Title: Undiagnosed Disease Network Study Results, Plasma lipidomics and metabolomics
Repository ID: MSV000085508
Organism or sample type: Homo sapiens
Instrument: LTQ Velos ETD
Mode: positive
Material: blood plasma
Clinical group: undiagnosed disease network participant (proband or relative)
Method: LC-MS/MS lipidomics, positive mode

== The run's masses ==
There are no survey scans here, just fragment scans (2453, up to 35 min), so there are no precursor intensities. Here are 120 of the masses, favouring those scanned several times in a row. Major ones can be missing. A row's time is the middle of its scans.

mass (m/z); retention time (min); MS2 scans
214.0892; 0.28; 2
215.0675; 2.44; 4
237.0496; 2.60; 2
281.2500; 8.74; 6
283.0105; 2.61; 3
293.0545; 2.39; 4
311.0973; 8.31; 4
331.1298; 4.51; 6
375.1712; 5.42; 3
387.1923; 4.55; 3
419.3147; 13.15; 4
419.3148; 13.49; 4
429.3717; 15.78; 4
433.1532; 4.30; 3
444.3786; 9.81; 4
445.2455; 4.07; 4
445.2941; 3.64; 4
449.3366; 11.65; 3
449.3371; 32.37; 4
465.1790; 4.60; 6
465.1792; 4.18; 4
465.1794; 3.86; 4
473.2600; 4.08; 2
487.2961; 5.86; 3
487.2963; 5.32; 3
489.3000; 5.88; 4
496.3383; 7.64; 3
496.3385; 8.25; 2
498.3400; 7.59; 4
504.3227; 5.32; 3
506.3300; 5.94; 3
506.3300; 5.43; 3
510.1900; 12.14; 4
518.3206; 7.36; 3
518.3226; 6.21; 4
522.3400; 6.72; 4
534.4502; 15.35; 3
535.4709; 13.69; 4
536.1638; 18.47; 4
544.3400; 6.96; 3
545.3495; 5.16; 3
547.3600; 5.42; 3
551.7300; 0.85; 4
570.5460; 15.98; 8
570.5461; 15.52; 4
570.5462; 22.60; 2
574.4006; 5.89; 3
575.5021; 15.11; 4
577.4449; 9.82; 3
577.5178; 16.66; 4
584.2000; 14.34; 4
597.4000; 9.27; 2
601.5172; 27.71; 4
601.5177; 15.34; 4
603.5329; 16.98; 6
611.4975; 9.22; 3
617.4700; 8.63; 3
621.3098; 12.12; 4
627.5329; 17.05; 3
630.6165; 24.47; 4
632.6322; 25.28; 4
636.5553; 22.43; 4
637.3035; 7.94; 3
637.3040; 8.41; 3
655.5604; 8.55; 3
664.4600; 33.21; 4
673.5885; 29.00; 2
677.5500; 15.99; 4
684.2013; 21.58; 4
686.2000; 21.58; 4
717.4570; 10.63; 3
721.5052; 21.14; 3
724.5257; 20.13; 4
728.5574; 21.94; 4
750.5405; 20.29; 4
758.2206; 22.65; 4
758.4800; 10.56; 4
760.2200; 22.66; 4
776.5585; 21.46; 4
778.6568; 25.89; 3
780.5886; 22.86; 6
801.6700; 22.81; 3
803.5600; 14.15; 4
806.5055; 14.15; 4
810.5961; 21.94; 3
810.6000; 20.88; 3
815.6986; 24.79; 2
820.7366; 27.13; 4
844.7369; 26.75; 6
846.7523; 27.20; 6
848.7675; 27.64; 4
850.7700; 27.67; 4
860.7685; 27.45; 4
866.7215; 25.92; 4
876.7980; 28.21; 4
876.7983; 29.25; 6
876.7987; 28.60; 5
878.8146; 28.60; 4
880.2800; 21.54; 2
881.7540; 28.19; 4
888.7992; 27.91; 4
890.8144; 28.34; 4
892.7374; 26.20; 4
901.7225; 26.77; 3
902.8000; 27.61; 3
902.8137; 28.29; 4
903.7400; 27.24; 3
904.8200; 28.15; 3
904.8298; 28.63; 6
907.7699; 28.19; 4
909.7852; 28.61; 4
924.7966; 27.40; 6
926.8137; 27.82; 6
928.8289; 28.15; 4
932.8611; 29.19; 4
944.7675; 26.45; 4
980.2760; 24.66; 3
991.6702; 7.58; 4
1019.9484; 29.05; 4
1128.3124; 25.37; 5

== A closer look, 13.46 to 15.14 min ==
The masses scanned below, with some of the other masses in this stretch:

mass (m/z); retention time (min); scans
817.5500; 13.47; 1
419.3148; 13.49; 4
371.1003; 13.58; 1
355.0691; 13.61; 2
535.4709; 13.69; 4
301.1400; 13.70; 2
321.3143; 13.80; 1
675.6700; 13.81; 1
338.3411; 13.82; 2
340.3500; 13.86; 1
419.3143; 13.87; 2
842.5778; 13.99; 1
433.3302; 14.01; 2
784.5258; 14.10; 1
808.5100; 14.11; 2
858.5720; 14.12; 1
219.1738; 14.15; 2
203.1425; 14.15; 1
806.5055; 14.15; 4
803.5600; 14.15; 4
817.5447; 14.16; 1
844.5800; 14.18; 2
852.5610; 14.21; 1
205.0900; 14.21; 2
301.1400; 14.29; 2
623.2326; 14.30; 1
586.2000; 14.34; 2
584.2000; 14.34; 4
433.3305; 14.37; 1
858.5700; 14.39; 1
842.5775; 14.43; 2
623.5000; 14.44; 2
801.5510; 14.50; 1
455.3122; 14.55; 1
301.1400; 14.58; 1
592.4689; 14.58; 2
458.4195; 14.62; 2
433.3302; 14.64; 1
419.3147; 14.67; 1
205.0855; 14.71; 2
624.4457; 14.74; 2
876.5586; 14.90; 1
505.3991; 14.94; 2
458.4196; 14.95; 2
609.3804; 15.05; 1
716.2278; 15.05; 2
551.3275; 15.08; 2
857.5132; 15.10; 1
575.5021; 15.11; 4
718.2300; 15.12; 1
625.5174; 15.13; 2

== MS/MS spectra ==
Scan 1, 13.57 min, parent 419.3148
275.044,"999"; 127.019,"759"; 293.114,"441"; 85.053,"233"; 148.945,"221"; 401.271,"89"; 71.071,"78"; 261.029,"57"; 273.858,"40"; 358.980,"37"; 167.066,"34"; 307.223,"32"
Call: Ion formula C26H43O4+; adduct and structure open. A better scan would help confirm this. Much of the strong signal is not assigned to this ion.

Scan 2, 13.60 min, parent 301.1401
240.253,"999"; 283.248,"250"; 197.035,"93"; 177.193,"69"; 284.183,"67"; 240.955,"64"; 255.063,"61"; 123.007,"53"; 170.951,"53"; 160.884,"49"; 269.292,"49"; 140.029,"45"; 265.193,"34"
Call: Ion formula C16H22NaO4+; adduct and structure open. Another ion of the same compound would help confirm this.

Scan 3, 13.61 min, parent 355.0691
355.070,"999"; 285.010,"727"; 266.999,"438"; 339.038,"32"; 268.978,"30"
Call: Reads as siloxane background ion. Confidence 0.95.

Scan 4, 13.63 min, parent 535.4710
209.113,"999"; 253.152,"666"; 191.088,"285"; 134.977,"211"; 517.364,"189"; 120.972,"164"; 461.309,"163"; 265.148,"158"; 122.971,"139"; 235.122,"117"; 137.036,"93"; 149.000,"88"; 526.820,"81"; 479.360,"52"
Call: Ion formula C34H63O4+; adduct and structure open. A better scan would help confirm this. Much of the strong signal is not assigned to this ion.

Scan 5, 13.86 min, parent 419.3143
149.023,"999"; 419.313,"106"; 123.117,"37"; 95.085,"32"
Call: Tentatively Diisononyl phthalate, CC(C)CCCCCCOC(=O)c1ccccc1C(=O)OCCCCCCC(C)C or a related isomer (C26H42O4, [M+H]+). Confidence 0.50. Likely class: Benzene and substituted derivatives.

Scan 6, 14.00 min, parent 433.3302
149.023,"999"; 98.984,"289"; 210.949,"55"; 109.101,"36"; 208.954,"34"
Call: Ion formula probably C27H45O4+. Confidence 0.58.
Chance of each structure for C27H44O4 [M+H]+: 2-O-decyl 1-O-nonyl benzene-1,2-dicarboxylate, CCCCCCCCCCOC(=O)c1ccccc1C(=O)OCCCCCCCCC (16%) | something else (84%)

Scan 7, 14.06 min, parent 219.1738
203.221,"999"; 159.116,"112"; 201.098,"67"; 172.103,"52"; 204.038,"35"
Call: Ion formula probably C15H23O+. A better scan would help confirm this. Much of the strong signal is not assigned to this ion.

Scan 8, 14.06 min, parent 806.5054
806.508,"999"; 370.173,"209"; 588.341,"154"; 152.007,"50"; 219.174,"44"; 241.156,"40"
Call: Tentatively CC(C)Cc1cc(Cn2c(=O)n(Cc3cc(CC(C)C)c(O)c(C(C)(C)C)c3)c(=O)n(Cc3cc(CC(C)C)c(O)c(C(C)(C)C)c3)c2=O)cc(C(C)(C)C)c1O or a related isomer (C48H69N3O6, [M+Na]+). Confidence 0.51. Likely class: Benzene and substituted derivatives.

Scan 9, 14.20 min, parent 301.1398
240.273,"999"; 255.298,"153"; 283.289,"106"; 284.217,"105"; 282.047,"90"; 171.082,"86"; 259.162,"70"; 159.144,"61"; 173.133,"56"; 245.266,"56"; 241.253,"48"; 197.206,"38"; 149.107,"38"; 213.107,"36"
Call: Ion formula probably C16H22NaO4+. A better scan would help confirm this.

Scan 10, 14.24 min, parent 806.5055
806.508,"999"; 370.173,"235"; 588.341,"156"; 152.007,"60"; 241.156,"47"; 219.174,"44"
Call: Tentatively CC(C)Cc1cc(Cn2c(=O)n(Cc3cc(CC(C)C)c(O)c(C(C)(C)C)c3)c(=O)n(Cc3cc(CC(C)C)c(O)c(C(C)(C)C)c3)c2=O)cc(C(C)(C)C)c1O or a related isomer (C48H69N3O6, [M+Na]+). Confidence 0.51. Likely class: Benzene and substituted derivatives.

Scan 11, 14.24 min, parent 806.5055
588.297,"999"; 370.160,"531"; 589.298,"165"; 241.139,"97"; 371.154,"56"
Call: Ion C48H69N3NaO6+, likely [M+Na]+ of C48H69N3O6; structure open. Confidence 0.75. Likely class: Benzene and substituted derivatives. A better scan would help confirm this.

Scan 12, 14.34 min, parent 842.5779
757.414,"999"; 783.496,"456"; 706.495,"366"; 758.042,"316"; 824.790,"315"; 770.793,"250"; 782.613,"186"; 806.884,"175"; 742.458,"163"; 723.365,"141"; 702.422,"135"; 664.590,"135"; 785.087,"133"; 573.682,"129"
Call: Ion formula probably C50H76N5O6+. Another ion of the same compound would help confirm this.

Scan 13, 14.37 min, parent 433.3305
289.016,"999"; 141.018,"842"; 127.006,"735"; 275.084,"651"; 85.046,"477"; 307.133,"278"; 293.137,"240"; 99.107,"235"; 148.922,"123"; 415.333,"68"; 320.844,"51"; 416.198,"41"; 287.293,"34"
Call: Ion formula C27H45O4+; adduct and structure open. A better scan would help confirm this. Much of the strong signal is not assigned to this ion.

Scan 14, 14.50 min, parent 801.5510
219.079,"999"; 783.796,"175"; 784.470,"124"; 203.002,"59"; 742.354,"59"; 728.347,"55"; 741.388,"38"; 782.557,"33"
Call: Tentatively Irganox 3114, CC(C)(C)c1cc(Cn2c(=O)n(Cc3cc(C(C)(C)C)c(O)c(C(C)(C)C)c3)c(=O)n(Cc3cc(C(C)(C)C)c(O)c(C(C)(C)C)c3)c2=O)cc(C(C)(C)C)c1O or a related isomer (C48H69N3O6, [M+NH4]+). A better scan would help confirm this. Confidence 0.67.
Chance of each structure for C48H69N3O6 [M+NH4]+: Irganox 3114, CC(C)(C)c1cc(Cn2c(=O)n(Cc3cc(C(C)(C)C)c(O)c(C(C)(C)C)c3)c(=O)n(Cc3cc(C(C)(C)C)c(O)c(C(C)(C)C)c3)c2=O)cc(C(C)(C)C)c1O (28%) | something else (72%)

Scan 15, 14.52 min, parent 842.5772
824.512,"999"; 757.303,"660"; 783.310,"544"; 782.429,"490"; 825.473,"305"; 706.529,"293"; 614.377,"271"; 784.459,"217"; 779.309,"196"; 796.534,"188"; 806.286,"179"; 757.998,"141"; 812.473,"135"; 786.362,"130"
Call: Ion formula probably C50H76N5O6+. Another ion of the same compound would help confirm this. Much of the strong signal is not assigned to this ion.

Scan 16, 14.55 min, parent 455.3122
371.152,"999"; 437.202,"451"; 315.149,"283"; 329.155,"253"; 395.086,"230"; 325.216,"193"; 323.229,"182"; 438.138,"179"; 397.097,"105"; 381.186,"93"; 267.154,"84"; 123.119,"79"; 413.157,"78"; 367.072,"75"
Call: Ion formula probably C27H44NaO4+. Another ion of the same compound would help confirm this.

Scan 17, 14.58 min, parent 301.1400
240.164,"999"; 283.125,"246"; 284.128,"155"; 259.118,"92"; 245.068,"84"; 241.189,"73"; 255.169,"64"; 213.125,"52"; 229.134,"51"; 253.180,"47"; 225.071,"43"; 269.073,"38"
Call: Ion formula C16H22NaO4+; adduct and structure open. Another ion of the same compound would help confirm this.

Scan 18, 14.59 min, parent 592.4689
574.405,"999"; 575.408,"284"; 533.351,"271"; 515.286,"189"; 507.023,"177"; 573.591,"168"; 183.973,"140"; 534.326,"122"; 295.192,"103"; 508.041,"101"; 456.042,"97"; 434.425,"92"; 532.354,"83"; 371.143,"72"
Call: Ion formula C32H67NO6P+; adduct and structure open. A better scan would help confirm this. Much of the strong signal is not assigned to this ion.

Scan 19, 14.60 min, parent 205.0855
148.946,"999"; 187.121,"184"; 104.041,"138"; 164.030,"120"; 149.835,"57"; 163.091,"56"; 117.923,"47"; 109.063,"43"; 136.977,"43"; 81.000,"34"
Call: Ion formula probably C12H13O3+. A better scan would help confirm this. Much of the strong signal is not assigned to this ion.

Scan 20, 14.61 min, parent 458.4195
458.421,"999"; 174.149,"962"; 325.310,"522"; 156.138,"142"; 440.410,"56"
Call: Ion formula C27H56NO4+; adduct and structure open. Confidence 0.99. Likely class: Fatty Acyls.

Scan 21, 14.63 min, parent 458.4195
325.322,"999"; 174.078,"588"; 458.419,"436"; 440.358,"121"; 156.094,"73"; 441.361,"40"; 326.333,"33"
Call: Ion formula C27H56NO4+; adduct and structure open. A better scan would help confirm this.

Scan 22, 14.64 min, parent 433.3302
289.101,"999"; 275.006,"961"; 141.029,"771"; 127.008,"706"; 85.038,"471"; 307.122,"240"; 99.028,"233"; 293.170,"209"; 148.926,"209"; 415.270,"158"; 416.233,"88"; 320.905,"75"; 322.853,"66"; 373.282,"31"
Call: Ion formula probably C27H45O4+. A better scan would help confirm this. Much of the strong signal is not assigned to this ion.

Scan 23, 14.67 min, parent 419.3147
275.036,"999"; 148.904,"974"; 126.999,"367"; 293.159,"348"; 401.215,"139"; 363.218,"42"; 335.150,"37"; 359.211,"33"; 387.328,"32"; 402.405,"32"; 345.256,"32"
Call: Ion formula C26H43O4+; adduct and structure open. A better scan would help confirm this. Much of the strong signal is not assigned to this ion.

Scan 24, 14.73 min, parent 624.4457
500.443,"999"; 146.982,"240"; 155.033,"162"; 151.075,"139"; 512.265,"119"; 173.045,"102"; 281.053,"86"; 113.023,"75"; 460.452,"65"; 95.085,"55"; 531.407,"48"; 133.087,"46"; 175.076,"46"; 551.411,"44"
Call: Small ions: 151.075 C9H11O2+, 113.023 C5H5O3+, 95.085 C7H11+. Formula candidates: C35H62NO8+ 0.39.

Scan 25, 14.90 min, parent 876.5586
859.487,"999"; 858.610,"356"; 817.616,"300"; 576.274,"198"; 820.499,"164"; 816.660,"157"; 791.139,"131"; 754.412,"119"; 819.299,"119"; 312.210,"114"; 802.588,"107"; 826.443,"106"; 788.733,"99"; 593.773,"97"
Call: Losses from the precursor: C4H8 to 820.499. Ion formula probably C45H83NO13P+. A better scan would help confirm this. Much of the strong signal is not assigned to this ion.

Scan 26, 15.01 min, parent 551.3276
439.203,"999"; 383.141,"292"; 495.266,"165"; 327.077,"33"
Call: Losses from the precursor: C4H8 to 495.266. Tentatively bis(2,4-ditert-butylphenyl) phenyl phosphate, CC(C)(C)c1ccc(OP(=O)(Oc2ccccc2)Oc2ccc(C(C)(C)C)cc2C(C)(C)C)c(C(C)(C)C)c1 (C34H47O4P, [M+H]+). Confidence 0.55. Likely class: Organic phosphoric acids and derivatives.
Chance of each structure for C34H47O4P [M+H]+: bis(2,4-ditert-butylphenyl) phenyl phosphate, CC(C)(C)c1ccc(OP(=O)(Oc2ccccc2)Oc2ccc(C(C)(C)C)cc2C(C)(C)C)c(C(C)(C)C)c1 (55%) | something else (45%)

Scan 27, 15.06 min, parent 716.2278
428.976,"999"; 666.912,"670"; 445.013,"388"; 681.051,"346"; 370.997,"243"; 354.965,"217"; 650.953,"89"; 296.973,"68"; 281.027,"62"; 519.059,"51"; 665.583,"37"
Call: Reads as siloxane background ion. A better scan would help confirm this. Confidence 0.93.

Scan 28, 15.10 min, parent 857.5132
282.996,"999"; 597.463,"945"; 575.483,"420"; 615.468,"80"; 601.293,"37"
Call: Ion formula C43H79NaO13P+; adduct and structure open. Confidence 0.91. Likely class: Glycerophospholipids. A better scan would help confirm this.

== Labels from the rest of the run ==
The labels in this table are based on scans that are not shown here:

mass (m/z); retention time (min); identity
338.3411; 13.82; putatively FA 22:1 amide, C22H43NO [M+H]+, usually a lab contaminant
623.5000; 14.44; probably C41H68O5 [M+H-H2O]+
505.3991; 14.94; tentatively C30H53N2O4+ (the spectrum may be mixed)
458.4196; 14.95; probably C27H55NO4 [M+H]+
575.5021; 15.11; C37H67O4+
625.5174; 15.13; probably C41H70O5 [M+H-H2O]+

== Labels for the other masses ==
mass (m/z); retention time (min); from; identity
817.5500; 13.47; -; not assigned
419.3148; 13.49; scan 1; probably C26H43O4+ (the spectrum may be mixed)
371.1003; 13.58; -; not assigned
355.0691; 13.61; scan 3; probably a siloxane background ion
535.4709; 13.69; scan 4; probably C34H63O4+ (the spectrum may be mixed)
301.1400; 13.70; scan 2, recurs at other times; probably C16H22NaO4+ (perhaps background, or a peak's tail)
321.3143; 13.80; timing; probably [M+H-NH3]+ of the molecule that gives 338.3411 (putatively FA 22:1 amide), usually a lab contaminant
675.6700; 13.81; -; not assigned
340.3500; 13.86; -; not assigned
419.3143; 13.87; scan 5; tentatively Diisononyl phthalate or an isomer, C26H42O4 [M+H]+, usually a lab contaminant
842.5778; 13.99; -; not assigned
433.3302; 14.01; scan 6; tentatively C27H45O4+
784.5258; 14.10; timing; probably [M+H]+ of the molecule that gives 806.5055 (C48H69N3O6), usually a lab contaminant
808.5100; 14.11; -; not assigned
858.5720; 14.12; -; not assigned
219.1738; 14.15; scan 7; tentatively C15H23O+ (the spectrum may be mixed)
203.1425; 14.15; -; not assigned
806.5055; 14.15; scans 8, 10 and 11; tentatively CC(C)Cc1cc(Cn2c(=O)n(Cc3cc(CC(C)C)c(O)c(C(C)(C)C)c3)c(=O)n(Cc3cc(CC(C)C)c(O)c(C(C)(C)C)c3)c2=O)cc(C(C)(C)C)c1O or an isomer, C48H69N3O6 [M+Na]+, usually a lab contaminant
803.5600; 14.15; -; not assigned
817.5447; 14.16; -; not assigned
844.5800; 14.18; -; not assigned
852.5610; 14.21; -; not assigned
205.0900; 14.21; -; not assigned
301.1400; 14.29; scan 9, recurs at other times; tentatively C16H22NaO4+ (perhaps background, or a peak's tail)
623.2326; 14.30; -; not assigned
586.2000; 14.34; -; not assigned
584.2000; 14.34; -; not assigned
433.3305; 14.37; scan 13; probably C27H45O4+ (the spectrum may be mixed)
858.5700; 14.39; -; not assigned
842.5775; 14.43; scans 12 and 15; tentatively C50H76N5O6+
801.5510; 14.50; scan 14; tentatively Irganox 3114 or an isomer, C48H69N3O6 [M+NH4]+, usually a lab contaminant
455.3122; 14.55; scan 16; tentatively C27H44NaO4+
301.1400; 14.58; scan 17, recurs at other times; probably C16H22NaO4+ (perhaps background, or a peak's tail)
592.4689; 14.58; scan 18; probably C32H67NO6P+ (the spectrum may be mixed)
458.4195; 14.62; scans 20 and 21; C27H56NO4+
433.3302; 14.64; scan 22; tentatively C27H45O4+ (the spectrum may be mixed)
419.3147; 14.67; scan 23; probably C26H43O4+ (the spectrum may be mixed)
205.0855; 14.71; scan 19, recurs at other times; tentatively C12H13O3+ (the spectrum may be mixed) (perhaps background, or a peak's tail)
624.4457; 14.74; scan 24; not assigned
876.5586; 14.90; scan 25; tentatively C45H83NO13P+ (the spectrum may be mixed)
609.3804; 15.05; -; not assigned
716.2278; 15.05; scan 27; probably a siloxane background ion
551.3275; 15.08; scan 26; tentatively bis(2,4-ditert-butylphenyl) phenyl phosphate, C34H47O4P [M+H]+, usually a lab contaminant
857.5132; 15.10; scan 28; probably C43H79NaO13P+
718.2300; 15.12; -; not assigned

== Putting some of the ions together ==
- At 13.82 min, 2 masses probably come from one molecule, putatively FA 22:1 amide (C22H43NO), usually a lab contaminant: 338.3411 [M+H]+ and 321.3143 [M+H-NH3]+.
- At 14.15 min, 2 masses probably come from one molecule, tentatively CC(C)Cc1cc(Cn2c(=O)n(Cc3cc(CC(C)C)c(O)c(C(C)(C)C)c3)c(=O)n(Cc3cc(CC(C)C)c(O)c(C(C)(C)C)c3)c2=O)cc(C(C)(C)C)c1O or an isomer (C48H69N3O6), usually a lab contaminant: 806.5055 [M+Na]+ and 784.5258 [M+H]+.